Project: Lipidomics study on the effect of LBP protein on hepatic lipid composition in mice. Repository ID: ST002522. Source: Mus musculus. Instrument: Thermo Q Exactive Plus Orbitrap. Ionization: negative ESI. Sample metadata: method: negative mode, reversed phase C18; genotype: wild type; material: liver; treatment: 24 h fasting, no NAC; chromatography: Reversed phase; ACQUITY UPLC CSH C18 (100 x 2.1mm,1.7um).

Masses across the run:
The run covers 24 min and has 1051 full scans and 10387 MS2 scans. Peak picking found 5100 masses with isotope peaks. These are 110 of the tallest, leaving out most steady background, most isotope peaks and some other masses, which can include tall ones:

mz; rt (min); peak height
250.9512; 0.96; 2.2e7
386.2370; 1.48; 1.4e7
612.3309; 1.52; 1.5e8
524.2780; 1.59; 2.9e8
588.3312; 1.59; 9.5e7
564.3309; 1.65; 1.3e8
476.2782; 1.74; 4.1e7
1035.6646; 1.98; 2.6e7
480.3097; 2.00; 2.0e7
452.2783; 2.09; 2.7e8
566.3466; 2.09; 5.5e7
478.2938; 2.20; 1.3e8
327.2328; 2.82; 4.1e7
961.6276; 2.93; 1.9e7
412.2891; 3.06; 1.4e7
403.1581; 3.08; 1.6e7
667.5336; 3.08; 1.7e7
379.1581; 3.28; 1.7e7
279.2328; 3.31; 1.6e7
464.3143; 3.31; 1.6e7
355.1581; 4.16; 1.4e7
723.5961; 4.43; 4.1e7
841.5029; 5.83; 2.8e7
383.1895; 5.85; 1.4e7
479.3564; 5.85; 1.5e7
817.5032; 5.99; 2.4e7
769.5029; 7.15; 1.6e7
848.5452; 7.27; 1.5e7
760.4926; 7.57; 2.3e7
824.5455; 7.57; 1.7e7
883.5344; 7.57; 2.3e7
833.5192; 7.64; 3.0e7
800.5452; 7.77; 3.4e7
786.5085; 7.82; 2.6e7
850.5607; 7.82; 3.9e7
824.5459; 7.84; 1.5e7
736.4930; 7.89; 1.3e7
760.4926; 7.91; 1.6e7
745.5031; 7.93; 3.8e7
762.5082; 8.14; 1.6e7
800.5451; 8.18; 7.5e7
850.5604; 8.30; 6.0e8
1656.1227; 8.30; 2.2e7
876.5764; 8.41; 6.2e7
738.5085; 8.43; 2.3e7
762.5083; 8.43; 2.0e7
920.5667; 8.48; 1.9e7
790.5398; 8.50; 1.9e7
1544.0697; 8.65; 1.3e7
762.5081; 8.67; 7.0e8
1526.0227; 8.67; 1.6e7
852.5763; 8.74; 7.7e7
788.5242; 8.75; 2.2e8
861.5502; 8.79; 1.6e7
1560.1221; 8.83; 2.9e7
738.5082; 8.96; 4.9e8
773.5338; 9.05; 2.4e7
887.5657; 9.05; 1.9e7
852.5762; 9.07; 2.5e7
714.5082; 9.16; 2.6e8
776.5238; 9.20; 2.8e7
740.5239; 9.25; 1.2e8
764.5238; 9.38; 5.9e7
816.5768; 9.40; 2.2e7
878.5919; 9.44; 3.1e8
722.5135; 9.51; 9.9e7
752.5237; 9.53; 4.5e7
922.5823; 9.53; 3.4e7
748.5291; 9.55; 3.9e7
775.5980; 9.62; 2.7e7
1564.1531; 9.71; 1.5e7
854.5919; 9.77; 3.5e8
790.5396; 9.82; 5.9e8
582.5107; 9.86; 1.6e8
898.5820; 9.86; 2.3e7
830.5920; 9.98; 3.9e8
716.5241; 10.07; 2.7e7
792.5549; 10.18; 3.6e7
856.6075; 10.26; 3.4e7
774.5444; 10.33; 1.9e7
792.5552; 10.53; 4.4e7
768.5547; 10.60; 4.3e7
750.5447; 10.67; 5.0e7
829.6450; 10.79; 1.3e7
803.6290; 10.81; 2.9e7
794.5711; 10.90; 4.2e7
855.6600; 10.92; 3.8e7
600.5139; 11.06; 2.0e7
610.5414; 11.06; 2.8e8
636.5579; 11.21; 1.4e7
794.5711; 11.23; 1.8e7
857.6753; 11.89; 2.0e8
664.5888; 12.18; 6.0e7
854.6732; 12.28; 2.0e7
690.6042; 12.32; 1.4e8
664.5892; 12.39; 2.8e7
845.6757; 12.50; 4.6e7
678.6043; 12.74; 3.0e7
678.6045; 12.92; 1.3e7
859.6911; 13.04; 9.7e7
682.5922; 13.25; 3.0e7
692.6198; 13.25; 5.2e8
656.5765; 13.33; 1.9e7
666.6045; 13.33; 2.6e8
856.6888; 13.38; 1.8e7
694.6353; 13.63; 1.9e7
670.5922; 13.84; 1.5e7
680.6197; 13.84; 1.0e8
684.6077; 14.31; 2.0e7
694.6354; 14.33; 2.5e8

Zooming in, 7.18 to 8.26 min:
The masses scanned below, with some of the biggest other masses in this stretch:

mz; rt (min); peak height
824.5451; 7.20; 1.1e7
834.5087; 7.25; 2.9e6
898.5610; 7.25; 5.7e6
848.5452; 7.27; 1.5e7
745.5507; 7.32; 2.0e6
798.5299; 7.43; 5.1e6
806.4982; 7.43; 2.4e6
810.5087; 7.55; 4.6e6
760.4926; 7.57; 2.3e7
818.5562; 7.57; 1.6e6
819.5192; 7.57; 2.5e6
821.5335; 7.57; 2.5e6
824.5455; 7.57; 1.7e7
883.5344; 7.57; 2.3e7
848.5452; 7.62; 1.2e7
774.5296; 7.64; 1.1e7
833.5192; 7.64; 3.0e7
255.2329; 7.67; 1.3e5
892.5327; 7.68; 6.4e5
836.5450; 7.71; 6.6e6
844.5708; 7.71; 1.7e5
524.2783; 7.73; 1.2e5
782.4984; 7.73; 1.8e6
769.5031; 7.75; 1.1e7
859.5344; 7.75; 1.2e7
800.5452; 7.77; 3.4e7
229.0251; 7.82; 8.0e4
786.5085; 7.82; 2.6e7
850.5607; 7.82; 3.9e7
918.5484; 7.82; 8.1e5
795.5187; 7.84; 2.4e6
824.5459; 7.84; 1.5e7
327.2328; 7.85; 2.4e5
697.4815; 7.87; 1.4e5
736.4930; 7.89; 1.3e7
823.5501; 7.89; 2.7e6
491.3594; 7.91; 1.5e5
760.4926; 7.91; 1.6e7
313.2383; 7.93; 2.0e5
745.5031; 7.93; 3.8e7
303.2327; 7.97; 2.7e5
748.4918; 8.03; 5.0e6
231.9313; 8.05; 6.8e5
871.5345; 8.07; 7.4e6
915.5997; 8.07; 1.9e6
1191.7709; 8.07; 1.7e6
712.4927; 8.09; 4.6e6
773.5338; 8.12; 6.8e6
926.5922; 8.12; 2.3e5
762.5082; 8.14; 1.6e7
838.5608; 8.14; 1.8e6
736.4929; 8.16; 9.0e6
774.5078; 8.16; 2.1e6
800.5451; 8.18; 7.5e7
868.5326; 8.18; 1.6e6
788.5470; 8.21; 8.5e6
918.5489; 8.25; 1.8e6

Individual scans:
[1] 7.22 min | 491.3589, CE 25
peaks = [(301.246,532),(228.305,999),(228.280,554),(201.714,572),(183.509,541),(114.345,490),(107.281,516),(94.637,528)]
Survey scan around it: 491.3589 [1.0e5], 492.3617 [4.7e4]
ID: Tentative composition C26H51O8-. A better scan would help confirm this. Much of the strong signal is not assigned to this ion.

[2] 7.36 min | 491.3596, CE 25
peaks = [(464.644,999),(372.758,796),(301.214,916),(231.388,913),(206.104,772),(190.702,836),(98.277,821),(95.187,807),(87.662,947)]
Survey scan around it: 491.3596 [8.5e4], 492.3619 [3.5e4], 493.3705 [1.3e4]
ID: Tentative composition C26H51O8-. A better scan would help confirm this. Much of the strong signal is not assigned to this ion.

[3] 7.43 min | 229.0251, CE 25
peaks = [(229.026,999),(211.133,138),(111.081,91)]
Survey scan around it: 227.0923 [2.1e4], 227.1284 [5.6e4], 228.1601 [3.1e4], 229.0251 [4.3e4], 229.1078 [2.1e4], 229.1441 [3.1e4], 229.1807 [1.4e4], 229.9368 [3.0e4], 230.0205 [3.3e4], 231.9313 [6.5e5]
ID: Reads as inorganic or metal-containing ion. A better scan would help confirm this. The spectrum may be mixed.

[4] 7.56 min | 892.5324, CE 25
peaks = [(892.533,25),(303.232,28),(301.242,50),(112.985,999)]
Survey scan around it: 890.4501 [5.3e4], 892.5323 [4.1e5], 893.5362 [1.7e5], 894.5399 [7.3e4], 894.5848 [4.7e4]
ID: Tentative composition C46H80NNaO12P-. Another ion of the same compound would help confirm this.
Fragment ions:
- 892.533 C46H80NNaO12P- (precursor)
- 112.985 C2H2NaO4-

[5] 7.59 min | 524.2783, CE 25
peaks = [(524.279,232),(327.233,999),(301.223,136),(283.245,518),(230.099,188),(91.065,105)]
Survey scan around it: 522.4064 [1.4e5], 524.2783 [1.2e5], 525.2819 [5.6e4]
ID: Tentatively the lipid LPE 22:6 (C27H44NO7P, [M-H]-).
Fragment ions:
- 524.279 C27H43NO7P- (precursor)
- 327.233 C22H31O2- (loss of C5H12NO5P)

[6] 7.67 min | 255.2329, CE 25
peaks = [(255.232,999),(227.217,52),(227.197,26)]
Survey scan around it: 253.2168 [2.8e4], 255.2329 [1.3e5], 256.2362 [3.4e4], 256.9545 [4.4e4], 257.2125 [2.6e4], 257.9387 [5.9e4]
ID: Composition C16H31O2-; not identified further. Possibly formed in the source.

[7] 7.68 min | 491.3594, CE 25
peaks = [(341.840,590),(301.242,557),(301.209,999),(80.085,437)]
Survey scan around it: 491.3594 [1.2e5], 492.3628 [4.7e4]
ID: Tentative composition C26H51O8-. A better scan would help confirm this. Much of the strong signal is not assigned to this ion.

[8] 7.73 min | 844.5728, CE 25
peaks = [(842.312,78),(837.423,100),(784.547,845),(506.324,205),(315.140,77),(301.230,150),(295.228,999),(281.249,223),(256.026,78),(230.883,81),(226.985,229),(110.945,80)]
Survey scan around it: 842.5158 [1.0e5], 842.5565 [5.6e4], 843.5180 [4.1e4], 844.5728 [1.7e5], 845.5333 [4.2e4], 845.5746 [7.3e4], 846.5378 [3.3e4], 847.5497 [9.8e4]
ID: Likely the lipid PC 36:3;O (C44H82NO9P, [M+HCOO]-).
Fragment ions:
- 784.547 C43H79NO9P- (loss of C2H4O2)
- 506.324 C25H49NO7P-
- 315.140 C22H19O2-
- 295.228 C18H31O3-
- 281.249 C18H33O2-

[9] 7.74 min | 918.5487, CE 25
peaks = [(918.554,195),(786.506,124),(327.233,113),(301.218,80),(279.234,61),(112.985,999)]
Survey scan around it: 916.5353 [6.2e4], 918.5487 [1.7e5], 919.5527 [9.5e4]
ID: Tentative composition C48H82NNaO12P-. Another ion of the same compound would help confirm this.
Fragment ions:
- 918.554 C48H82NNaO12P- (precursor)
- 327.233 C22H31O2-
- 301.218 C20H29O2-
- 279.234 C18H31O2-
- 112.985 C2H2NaO4-

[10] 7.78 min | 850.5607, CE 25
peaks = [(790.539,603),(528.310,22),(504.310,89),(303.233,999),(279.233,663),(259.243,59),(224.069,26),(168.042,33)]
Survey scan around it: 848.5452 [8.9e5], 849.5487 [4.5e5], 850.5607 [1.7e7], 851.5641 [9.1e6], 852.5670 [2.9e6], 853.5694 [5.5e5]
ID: Fragments are those of a phosphatidylcholine. Mass fits PC 18:2_20:4, C46H80NO8P, as [M+HCOO]-.
Fragment ions:
- 790.539 C45H77NO8P- (loss of C2H4O2)
- 504.310 C25H47NO7P-
- 303.233 C20H31O2-
- 279.233 C18H31O2-
- 259.243 C19H31-

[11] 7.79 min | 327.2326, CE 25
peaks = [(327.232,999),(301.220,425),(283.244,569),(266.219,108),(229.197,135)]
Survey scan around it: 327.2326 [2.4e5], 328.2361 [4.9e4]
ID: Composition C22H31O2-; not identified further. A better scan would help confirm this.

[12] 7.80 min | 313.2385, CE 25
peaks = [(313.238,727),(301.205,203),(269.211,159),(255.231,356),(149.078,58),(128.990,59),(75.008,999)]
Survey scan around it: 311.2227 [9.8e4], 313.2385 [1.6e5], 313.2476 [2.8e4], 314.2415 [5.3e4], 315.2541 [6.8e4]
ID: Likely formula C18H34O4 ([M-H]-, ion C18H33O4-).

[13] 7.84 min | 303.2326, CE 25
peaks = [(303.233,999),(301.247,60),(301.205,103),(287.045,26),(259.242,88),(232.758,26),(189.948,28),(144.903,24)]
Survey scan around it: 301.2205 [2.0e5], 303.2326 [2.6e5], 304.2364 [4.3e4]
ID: Composition C20H31O2-; not identified further. A better scan would help confirm this.

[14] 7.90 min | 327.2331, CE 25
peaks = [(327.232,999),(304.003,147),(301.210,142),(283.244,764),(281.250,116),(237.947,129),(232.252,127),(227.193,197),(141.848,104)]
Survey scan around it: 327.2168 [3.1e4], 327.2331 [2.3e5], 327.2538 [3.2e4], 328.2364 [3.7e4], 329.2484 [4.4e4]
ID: Composition C22H31O2-; not identified further. Possibly formed in the source.

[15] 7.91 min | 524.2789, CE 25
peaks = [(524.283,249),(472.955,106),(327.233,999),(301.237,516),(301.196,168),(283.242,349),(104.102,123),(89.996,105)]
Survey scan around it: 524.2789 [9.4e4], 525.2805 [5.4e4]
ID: Tentatively the lipid LPE 22:6 (C27H44NO7P, [M-H]-).
Fragment ions:
- 524.283 C27H43NO7P- (precursor)
- 327.233 C22H31O2- (loss of C5H12NO5P)
- 301.237 C17H33O4-
- 283.242 C21H31-

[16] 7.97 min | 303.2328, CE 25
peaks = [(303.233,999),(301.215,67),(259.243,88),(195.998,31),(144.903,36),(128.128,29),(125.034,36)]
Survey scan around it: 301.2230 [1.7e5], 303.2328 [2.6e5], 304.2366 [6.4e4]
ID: Tentative composition C20H31O2-. Possibly formed in the source.

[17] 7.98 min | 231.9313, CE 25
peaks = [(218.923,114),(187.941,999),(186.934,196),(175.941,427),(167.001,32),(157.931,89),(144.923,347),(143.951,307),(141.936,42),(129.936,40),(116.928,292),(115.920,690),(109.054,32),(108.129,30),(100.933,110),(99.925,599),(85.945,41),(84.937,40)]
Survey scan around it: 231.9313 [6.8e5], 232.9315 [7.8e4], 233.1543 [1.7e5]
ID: Reads as inorganic or metal-containing ion.

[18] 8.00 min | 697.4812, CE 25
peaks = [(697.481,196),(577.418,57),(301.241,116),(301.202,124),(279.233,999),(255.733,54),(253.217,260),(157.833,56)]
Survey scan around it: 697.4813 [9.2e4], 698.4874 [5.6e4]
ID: Likely formula C39H71O8P ([M-H]-, ion C39H70O8P-). Likely class: Glycerophospholipids.
Fragment ions:
- 697.481 C39H70O8P- (precursor)
- 301.202 C16H29O5-
- 279.233 C18H31O2-
- 253.217 C16H29O2-

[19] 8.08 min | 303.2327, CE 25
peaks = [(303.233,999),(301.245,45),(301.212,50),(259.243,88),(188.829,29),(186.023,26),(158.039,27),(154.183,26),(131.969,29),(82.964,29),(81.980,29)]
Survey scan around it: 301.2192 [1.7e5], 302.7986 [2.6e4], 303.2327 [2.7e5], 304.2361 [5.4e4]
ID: Tentative composition C20H31O2-. Possibly formed in the source.

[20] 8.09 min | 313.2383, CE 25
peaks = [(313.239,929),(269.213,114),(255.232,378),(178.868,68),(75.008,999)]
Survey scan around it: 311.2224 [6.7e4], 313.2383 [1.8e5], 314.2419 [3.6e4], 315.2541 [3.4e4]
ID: Tentative composition C18H33O4-. Possibly formed in the source.

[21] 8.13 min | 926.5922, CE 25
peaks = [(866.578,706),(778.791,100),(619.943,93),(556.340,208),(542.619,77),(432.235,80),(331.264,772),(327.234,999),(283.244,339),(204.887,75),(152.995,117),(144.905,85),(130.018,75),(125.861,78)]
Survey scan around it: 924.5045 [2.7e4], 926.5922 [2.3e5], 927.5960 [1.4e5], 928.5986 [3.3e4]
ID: Likely the lipid PC 44:10 (C52H84NO8P, [M+HCOO]-).
Fragment ions:
- 556.340 C29H51NO7P-
- 432.235 C17H39NO9P-
- 331.264 C22H35O2-
- 152.995 C3H6O5P-

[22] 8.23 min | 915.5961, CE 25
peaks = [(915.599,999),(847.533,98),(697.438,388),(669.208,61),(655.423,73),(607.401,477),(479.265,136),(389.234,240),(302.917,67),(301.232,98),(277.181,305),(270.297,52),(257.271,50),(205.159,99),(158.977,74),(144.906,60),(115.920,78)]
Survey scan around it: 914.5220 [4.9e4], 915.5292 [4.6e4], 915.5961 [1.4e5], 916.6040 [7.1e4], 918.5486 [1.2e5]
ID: Tentatively CC(C)(C)c1cc(CCC(=O)OCC(CO)(COC(=O)CCc2cc(C(C)(C)C)c(O)c(C(C)(C)C)c2)COC(=O)CCc2cc(C(C)(C)C)c(O)c(C(C)(C)C)c2)cc(C(C)(C)C)c1O or a related isomer (C56H84O10, [M-H]-). Likely class: Benzene and substituted derivatives.
Fragment ions:
- 915.599 C56H83O10- (precursor)
- 847.533 C51H75O10- (loss of C5H8)
- 607.401 C38H55O6-
- 479.265 C26H39O8-
- 389.234 C23H33O5-
- 277.181 C17H25O3-
- 205.159 C14H21O-
Ranked candidates for C56H84O10 [M-H]-:
- 36% CC(C)(C)c1cc(CCC(=O)OCC(CO)(COC(=O)CCc2cc(C(C)(C)C)c(O)c(C(C)(C)C)c2)COC(=O)CCc2cc(C(C)(C)C)c(O)c(C(C)(C)C)c2)cc(C(C)(C)C)c1O
- 64% other

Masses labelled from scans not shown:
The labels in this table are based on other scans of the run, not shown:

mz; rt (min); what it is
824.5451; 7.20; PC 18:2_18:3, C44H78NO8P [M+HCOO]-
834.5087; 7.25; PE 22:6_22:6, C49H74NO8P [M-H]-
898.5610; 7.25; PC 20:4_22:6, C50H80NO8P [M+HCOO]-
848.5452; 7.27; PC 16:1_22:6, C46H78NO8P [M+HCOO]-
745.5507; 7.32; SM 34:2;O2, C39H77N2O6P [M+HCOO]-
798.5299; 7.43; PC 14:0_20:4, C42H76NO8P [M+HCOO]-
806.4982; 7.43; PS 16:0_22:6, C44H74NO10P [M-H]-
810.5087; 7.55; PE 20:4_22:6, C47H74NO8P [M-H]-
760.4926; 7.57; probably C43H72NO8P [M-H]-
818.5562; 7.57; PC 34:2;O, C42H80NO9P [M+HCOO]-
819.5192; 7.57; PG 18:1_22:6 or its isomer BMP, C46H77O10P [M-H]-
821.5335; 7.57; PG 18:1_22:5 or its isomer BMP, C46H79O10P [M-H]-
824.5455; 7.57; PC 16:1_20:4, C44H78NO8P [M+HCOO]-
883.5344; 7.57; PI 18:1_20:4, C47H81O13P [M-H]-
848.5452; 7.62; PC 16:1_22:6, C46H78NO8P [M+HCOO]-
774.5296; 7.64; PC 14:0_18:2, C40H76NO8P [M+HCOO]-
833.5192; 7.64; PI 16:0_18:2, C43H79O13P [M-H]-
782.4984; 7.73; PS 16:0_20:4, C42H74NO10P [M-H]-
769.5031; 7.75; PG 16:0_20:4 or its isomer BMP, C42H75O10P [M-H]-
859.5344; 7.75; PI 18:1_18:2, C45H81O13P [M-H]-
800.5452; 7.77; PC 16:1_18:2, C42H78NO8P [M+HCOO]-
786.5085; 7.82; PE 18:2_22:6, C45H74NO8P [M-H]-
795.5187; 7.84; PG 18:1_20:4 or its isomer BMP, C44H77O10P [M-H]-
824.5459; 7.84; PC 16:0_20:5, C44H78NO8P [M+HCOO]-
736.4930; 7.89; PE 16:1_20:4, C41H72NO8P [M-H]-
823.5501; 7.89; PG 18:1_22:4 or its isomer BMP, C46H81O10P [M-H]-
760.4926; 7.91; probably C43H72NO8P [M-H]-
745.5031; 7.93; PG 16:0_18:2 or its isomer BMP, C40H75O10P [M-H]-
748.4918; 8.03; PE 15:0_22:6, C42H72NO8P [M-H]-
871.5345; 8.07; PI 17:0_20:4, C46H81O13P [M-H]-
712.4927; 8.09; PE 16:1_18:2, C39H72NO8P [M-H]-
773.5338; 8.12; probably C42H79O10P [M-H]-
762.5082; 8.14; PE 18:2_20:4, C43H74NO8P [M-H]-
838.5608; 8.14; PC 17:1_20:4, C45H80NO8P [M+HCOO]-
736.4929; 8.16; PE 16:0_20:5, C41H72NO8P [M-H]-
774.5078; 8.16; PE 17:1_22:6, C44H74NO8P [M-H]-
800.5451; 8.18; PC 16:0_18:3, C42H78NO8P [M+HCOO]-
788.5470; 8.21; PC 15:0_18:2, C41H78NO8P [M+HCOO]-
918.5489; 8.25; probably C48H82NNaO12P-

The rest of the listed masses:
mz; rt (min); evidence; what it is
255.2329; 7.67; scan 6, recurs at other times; probably C16H31O2- (perhaps background, or a peak's tail)
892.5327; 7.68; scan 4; tentatively C46H80NNaO12P-
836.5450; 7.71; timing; probably [M-H+CH3COONa]- of the molecule that gives 800.5452 (PC 16:1_18:2)
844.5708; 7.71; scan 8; likely PC 36:3;O, C44H82NO9P [M+HCOO]-
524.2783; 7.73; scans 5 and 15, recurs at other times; tentatively LPE 22:6, C27H44NO7P [M-H]- (perhaps background, or a peak's tail)
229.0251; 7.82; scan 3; probably an inorganic or metal-containing ion
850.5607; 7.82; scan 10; PC 18:2_20:4, C46H80NO8P [M+HCOO]-
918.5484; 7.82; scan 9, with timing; probably [M+HCOO+HCOONa]- of the molecule that gives 850.5607 (PC 18:2_20:4)
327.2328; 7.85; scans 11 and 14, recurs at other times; probably C22H31O2- (perhaps background, or a peak's tail)
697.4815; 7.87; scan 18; probably C39H71O8P [M-H]-
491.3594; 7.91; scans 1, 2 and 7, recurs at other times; tentatively C26H51O8- (the spectrum may be mixed) (perhaps background, or a peak's tail)
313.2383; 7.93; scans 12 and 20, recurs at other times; probably C18H34O4 [M-H]- (perhaps background, or a peak's tail)
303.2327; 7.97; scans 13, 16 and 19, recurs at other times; probably C20H31O2- (perhaps background, or a peak's tail)
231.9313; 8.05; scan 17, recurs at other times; probably an inorganic or metal-containing ion (perhaps background, or a peak's tail)
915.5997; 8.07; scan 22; tentatively CC(C)(C)c1cc(CCC(=O)OCC(CO)(COC(=O)CCc2cc(C(C)(C)C)c(O)c(C(C)(C)C)c2)COC(=O)CCc2cc(C(C)(C)C)c(O)c(C(C)(C)C)c2)cc(C(C)(C)C)c1O or an isomer, C56H84O10 [M-H]-, usually a lab contaminant
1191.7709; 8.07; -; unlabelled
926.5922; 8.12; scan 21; likely PC 44:10, C52H84NO8P [M+HCOO]-
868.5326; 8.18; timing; probably [M+HCOO+HCOONa]- of the molecule that gives 800.5451 (PC 16:0_18:3)

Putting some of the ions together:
- At 7.77 min, 2 masses probably come from one molecule, PC 16:1_18:2 (C42H78NO8P): 800.5452 [M+HCOO]- and 836.5450 [M-H+CH3COONa]-.
- At 7.82 min, 2 masses probably come from one molecule, PC 18:2_20:4 (C46H80NO8P): 850.5607 [M+HCOO]- and 918.5484 [M+HCOO+HCOONa]-.
- At 8.18 min, 2 masses probably come from one molecule, PC 16:0_18:3 (C42H78NO8P): 800.5451 [M+HCOO]- and 868.5326 [M+HCOO+HCOONa]-.